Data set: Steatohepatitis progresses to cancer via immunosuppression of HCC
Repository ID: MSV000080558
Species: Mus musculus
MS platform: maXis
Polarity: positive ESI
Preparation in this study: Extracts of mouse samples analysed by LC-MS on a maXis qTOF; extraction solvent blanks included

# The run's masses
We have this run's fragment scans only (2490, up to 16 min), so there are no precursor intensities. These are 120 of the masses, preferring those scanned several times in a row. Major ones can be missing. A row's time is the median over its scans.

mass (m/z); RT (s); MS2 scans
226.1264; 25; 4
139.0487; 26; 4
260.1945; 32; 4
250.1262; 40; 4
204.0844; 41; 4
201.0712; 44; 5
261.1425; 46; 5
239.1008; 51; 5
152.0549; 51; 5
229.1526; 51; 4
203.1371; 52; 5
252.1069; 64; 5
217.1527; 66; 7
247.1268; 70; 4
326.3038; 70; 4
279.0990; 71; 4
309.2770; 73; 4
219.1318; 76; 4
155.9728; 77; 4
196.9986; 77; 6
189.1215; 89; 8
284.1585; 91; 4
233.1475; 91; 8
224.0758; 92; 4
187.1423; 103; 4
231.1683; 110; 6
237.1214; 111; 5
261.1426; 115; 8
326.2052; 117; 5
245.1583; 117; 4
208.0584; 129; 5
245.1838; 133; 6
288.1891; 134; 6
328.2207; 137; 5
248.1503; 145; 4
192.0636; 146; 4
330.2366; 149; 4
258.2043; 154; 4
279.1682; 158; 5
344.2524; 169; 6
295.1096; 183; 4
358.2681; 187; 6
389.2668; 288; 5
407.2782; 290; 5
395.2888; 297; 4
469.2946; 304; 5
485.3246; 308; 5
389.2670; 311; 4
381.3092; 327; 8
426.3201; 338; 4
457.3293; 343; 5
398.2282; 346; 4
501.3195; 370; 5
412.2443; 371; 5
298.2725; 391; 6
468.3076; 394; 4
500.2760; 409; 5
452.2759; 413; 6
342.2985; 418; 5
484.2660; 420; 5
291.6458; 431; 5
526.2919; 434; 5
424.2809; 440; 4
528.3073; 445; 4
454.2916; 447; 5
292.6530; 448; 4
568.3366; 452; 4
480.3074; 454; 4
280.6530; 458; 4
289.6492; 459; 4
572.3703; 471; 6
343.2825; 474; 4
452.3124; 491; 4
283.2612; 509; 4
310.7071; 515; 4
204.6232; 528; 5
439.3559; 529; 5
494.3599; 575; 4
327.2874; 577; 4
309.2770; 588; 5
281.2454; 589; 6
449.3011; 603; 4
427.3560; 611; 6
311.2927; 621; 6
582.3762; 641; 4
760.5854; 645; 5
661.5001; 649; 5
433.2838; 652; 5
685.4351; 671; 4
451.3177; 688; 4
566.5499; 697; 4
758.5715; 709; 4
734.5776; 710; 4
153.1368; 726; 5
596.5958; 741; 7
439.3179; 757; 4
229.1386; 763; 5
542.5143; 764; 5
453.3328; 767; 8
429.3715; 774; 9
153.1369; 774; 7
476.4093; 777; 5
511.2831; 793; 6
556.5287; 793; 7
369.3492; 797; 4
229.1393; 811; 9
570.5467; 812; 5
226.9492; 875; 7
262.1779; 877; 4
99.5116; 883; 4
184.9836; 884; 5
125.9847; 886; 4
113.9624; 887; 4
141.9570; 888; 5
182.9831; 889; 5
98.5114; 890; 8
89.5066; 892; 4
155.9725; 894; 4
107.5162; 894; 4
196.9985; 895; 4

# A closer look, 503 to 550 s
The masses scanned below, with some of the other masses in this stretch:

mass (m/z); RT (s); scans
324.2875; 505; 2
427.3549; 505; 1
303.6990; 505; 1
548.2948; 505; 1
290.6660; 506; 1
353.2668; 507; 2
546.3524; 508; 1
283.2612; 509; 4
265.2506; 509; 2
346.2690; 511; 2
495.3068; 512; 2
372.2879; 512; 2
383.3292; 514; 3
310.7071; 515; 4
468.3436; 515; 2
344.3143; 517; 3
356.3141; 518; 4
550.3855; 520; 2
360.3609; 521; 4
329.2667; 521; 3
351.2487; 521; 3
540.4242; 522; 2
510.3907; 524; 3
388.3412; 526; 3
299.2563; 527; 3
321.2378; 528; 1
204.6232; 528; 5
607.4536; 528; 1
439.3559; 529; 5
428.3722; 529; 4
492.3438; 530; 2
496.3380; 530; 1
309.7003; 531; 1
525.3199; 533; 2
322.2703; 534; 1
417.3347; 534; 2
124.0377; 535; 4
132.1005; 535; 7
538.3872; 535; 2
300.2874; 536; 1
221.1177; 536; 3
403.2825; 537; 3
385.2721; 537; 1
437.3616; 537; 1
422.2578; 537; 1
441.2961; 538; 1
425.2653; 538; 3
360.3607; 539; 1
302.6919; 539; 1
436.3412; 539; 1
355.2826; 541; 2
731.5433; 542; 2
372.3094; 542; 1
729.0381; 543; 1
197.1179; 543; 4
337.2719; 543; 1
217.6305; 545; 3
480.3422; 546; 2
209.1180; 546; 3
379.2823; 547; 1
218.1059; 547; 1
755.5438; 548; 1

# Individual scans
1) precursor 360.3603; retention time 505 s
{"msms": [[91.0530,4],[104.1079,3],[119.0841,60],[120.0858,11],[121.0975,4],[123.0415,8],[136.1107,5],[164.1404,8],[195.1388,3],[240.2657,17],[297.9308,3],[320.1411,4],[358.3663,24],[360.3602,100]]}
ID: Ion formula C25H46N+; adduct and structure open.

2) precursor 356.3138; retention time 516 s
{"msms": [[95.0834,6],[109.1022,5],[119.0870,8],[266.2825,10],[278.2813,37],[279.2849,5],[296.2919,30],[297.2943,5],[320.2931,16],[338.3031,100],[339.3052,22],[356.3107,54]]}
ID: Neutral losses: H2O to 338.3031, 2 H2O to 320.2931, C2H4O2 to 296.2919. Tentatively the lipid Cer 21:1;O2 (C21H41NO3, [M+H]+).

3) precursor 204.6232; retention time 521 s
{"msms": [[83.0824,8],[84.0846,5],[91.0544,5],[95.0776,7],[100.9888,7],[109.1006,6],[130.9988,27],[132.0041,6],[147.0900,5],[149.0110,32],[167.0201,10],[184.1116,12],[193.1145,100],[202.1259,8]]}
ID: Not annotated.

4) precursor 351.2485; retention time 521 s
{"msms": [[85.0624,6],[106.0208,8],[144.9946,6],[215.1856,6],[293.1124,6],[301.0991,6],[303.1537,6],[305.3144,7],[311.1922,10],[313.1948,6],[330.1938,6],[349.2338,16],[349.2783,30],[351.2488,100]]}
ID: Ion formula C19H36NaO4+; adduct and structure open. This ion alone may not settle the call.

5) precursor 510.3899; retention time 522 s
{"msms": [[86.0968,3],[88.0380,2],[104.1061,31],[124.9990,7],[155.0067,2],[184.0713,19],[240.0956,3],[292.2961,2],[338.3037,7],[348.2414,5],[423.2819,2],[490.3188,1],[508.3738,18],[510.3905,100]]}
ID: Tentatively the lipid LPC O-18:0 (C26H56NO6P, [M+H]+).

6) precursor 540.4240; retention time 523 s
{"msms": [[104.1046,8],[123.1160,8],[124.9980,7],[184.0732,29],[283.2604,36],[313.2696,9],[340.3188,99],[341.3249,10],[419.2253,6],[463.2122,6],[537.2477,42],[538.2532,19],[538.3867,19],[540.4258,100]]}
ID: Ion formula probably C31H58NO6+.

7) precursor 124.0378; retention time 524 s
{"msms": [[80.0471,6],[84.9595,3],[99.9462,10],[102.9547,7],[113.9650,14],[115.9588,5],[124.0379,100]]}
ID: Neutral losses: CO2 to 80.0471. Ion formula probably C6H6NO2+. This scan alone may not settle the call.

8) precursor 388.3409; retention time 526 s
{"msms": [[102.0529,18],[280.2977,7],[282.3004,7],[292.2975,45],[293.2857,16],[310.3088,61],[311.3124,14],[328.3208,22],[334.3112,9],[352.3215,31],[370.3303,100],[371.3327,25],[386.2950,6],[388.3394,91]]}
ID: Neutral losses: H2O to 370.3303. Ion formula probably C22H46NO4+. This scan alone may not settle the call.

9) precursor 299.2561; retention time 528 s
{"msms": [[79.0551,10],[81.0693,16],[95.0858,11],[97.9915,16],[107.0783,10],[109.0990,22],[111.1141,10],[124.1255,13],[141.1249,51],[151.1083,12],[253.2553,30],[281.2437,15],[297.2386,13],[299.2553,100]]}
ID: Neutral losses: H2O to 281.2437. Ion formula probably C18H35O3+.

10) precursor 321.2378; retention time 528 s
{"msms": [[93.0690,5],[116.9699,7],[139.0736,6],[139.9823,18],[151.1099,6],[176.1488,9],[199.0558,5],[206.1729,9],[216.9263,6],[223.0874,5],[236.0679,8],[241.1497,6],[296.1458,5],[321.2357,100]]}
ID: Ion formula C18H34NaO3+; adduct and structure open. This ion alone may not settle the call.

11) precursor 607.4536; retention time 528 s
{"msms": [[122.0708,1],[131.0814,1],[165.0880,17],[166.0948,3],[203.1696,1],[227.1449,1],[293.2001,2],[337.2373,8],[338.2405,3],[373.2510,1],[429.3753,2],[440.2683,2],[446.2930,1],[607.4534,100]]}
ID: Ion formula probably C34H64NaO7+. This scan alone may not settle the call.

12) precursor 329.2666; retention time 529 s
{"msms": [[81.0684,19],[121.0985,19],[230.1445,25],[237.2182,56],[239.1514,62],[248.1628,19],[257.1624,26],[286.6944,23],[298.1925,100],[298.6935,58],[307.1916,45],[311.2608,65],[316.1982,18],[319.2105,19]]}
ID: Ion formula C19H37O4+; adduct and structure open. This scan alone may not settle the call. Much of the strong signal is not assigned to this ion.

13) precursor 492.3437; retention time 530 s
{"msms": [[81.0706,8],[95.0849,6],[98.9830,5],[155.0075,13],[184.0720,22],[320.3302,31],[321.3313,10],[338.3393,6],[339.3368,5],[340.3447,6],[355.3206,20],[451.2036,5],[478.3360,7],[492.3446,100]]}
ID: Ion formula C25H51NO6P+; adduct and structure open. This scan alone may not settle the call.

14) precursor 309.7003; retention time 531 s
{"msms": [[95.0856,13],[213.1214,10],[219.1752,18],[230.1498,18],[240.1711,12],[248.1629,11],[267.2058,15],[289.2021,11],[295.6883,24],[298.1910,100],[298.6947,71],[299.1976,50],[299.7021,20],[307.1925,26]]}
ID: Fragments with one fitting formula: 95.0856 C7H11+.

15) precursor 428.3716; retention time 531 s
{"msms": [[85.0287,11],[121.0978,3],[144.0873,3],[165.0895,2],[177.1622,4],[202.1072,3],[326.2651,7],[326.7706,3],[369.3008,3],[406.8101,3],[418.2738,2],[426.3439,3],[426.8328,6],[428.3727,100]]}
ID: Ion formula probably C25H50NO4+.

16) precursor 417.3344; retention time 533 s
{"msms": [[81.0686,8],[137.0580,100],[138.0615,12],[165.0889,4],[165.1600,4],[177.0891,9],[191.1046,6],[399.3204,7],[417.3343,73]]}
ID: Ion C27H45O3+, likely [M+H]+ of C27H44O3; structure open.

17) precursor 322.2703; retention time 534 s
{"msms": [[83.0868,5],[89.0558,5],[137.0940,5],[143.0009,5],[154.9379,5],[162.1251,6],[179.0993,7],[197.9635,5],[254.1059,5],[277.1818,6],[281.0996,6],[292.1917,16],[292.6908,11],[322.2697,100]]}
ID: Ion formula probably C20H36NO2+. This scan alone may not settle the call.

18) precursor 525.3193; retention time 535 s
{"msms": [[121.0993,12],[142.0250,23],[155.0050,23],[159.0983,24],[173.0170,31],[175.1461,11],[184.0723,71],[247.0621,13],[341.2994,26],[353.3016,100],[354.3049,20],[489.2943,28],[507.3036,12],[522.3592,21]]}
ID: Neutral losses: 2 H2O to 489.2943.

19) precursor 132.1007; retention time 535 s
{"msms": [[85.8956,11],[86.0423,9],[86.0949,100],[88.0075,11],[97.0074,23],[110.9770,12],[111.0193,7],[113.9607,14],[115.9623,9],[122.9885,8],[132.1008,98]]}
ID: Neutral losses: CH2O2 to 86.0949. Ion C6H14NO2+, likely [M+H]+ of C6H13NO2; structure open. Class: Carboxylic acids and derivatives. This scan alone may not settle the call.
Structure candidates for C6H13NO2 [M+H]+, most likely first:
  Leucine, CC(C)CC(N)C(=O)O 0.43
  Isoleucine, CCC(C)C(N)C(=O)O 0.06
  not listed 0.51

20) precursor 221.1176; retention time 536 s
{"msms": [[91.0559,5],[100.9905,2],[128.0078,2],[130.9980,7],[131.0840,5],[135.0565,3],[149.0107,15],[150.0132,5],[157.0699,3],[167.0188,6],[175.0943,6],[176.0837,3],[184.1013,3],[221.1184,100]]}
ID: Fragments with one fitting formula: 131.0840 C10H11+.

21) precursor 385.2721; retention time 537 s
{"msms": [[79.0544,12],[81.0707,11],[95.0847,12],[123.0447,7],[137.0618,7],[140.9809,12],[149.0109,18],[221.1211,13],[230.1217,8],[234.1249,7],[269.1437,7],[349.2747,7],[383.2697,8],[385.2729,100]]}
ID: Ion formula probably C25H37O3+.

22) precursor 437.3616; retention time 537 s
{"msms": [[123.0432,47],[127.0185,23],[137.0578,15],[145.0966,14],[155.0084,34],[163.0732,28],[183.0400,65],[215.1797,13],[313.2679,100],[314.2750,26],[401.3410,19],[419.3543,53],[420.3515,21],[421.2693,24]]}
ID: Ion formula probably C27H49O4+. Much of the strong signal is not assigned to this ion.

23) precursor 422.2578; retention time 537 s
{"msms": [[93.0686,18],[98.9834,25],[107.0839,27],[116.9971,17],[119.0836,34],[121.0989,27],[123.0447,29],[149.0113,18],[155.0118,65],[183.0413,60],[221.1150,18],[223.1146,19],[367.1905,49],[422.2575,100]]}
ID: Fragments with one fitting formula: 93.0686 C7H9+.

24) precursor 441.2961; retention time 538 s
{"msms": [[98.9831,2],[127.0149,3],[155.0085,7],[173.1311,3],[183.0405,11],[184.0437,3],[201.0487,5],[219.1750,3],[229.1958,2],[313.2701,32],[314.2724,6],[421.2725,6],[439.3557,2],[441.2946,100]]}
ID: Ion formula probably C26H42NaO4+. This ion alone may not settle the call.

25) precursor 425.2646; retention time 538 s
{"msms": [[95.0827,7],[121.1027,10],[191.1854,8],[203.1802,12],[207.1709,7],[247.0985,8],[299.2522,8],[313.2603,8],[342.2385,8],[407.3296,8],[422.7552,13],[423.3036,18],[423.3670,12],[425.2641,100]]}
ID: Ion formula probably C25H38NaO4+. This ion alone may not settle the call.

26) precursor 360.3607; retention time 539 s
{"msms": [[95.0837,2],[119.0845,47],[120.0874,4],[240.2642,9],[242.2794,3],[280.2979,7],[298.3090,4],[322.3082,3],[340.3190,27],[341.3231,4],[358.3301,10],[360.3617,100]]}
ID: Ion formula C25H46N+; adduct and structure open. This scan alone may not settle the call.

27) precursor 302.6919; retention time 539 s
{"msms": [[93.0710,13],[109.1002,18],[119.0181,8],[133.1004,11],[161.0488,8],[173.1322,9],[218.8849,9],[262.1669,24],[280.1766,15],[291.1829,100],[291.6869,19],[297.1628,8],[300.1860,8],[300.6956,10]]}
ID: Unknown.

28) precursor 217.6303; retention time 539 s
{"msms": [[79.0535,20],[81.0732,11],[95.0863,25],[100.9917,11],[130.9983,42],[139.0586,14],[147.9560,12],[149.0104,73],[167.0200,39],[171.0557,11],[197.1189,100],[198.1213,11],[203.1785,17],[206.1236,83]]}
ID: No annotation.

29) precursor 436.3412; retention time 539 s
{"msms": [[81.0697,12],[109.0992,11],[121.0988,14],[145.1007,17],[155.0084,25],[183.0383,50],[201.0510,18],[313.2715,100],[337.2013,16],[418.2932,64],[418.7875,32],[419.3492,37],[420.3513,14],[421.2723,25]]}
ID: Ion formula probably C26H46NO4+. Much of the strong signal is not assigned to this ion.

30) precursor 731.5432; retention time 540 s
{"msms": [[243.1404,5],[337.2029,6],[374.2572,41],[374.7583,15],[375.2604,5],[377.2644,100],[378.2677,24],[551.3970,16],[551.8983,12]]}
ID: Ion formula probably C42H76NaO8+. This scan alone may not settle the call.

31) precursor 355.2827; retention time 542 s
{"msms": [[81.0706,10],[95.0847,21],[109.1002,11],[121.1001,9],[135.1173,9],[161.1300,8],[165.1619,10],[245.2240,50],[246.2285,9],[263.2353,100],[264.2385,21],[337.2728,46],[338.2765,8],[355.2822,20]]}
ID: Lipid MG 18:2 (C21H38O4, [M+H]+), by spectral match. Belongs to monoacylglycerol.

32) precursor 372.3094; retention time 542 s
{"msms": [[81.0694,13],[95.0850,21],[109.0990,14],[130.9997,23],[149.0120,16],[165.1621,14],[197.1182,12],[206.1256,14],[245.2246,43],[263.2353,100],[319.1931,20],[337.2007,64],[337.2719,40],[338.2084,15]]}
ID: Appears at about the same time as scan 31, and the two masses fit one molecule, C21H38O4, as [M+H]+ there and [M+NH4]+ here. Neutral losses: H2O + NH3 to 337.2719. Tentatively the lipid MG 18:2 (C21H38O4, [M+NH4]+). This scan alone may not settle the call.

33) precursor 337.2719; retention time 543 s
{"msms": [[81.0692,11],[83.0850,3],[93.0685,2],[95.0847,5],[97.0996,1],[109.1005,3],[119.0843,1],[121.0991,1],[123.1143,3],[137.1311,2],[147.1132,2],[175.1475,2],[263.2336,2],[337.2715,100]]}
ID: Comes out with scan 31, and together they fit one molecule, C21H38O4, as [M+H]+ there and [M+H-H2O]+ here. Tentatively the lipid MG 18:2 (C21H38O4, [M+H-H2O]+).

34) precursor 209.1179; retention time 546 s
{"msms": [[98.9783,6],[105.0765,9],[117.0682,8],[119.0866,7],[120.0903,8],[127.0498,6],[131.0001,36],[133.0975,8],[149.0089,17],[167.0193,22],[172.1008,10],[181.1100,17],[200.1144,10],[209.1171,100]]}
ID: Ion formula probably C12H17O3+. May be an in-source fragment.

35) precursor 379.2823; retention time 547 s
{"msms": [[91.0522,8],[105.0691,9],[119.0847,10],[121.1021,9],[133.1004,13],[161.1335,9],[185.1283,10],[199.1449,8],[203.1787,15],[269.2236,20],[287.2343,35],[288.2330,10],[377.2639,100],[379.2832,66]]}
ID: Ion formula C23H39O4+; adduct and structure open.

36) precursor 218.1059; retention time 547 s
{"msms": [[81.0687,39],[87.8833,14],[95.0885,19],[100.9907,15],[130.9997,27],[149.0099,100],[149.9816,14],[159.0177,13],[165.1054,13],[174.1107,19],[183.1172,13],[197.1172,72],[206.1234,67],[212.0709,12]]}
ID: Fragments with one fitting formula: 81.0687 C6H9+.

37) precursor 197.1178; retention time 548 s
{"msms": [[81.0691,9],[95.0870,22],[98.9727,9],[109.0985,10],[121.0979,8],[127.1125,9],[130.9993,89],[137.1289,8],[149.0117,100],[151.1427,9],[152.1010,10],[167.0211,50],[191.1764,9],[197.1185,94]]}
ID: Fragments with one fitting formula: 81.0691 C6H9+.

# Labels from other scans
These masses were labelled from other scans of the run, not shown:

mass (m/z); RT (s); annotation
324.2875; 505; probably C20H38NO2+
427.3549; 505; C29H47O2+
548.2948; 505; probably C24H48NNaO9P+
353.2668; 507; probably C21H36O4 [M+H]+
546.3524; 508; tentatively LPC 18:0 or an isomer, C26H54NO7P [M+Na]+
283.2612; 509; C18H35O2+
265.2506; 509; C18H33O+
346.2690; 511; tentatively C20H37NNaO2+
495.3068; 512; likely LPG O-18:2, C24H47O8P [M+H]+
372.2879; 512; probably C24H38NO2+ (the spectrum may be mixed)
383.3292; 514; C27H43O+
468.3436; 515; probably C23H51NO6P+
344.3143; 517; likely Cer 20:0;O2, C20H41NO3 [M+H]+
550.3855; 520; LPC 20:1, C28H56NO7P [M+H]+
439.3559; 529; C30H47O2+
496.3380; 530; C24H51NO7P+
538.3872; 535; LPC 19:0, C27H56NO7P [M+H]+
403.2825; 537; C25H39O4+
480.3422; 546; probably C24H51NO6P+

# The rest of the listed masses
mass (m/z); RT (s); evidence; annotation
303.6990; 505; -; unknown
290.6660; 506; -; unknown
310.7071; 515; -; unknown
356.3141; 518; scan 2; tentatively Cer 21:1;O2, C21H41NO3 [M+H]+
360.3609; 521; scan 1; C25H46N+
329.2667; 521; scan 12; probably C19H37O4+ (the spectrum may be mixed)
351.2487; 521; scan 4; probably C19H36NaO4+
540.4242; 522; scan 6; tentatively C31H58NO6+
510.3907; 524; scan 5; tentatively LPC O-18:0, C26H56NO6P [M+H]+
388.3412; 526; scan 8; tentatively C22H46NO4+
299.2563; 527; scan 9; tentatively C18H35O3+
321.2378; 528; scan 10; probably C18H34NaO3+
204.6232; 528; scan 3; unknown
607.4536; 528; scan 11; tentatively C34H64NaO7+
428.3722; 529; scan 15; tentatively C25H50NO4+
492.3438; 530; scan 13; probably C25H51NO6P+
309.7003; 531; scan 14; unknown
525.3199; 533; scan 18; unknown
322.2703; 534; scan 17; tentatively C20H36NO2+
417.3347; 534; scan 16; probably C27H44O3 [M+H]+
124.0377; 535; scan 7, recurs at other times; tentatively C6H6NO2+ (perhaps background, or a peak's tail)
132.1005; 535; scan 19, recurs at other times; probably C6H13NO2 [M+H]+ (perhaps background, or a peak's tail)
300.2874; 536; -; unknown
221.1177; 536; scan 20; unknown
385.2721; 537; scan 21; tentatively C25H37O3+
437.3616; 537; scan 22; tentatively C27H49O4+ (the spectrum may be mixed)
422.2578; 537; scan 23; unknown
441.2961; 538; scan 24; tentatively C26H42NaO4+
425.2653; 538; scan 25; tentatively C25H38NaO4+
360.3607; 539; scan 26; probably C25H46N+
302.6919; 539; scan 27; unknown
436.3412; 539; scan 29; tentatively C26H46NO4+ (the spectrum may be mixed)
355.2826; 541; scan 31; putatively MG 18:2, C21H38O4 [M+H]+
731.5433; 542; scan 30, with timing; probably [2M+Na]+ of the molecule that gives 355.2826 (putatively MG 18:2)
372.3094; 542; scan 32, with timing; probably [M+NH4]+ of the molecule that gives 355.2826 (putatively MG 18:2)
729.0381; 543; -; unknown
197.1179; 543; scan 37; unknown
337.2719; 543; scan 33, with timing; probably [M+H-H2O]+ of the molecule that gives 355.2826 (putatively MG 18:2)
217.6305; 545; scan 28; unknown
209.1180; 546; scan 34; tentatively C12H17O3+
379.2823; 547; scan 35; probably C23H39O4+
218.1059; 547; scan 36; unknown
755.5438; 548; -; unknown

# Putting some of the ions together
- At 541 s, 4 masses probably come from one molecule, putatively MG 18:2 (C21H38O4): 355.2826 [M+H]+, 372.3094 [M+NH4]+, 337.2719 [M+H-H2O]+ and 731.5433 [2M+Na]+.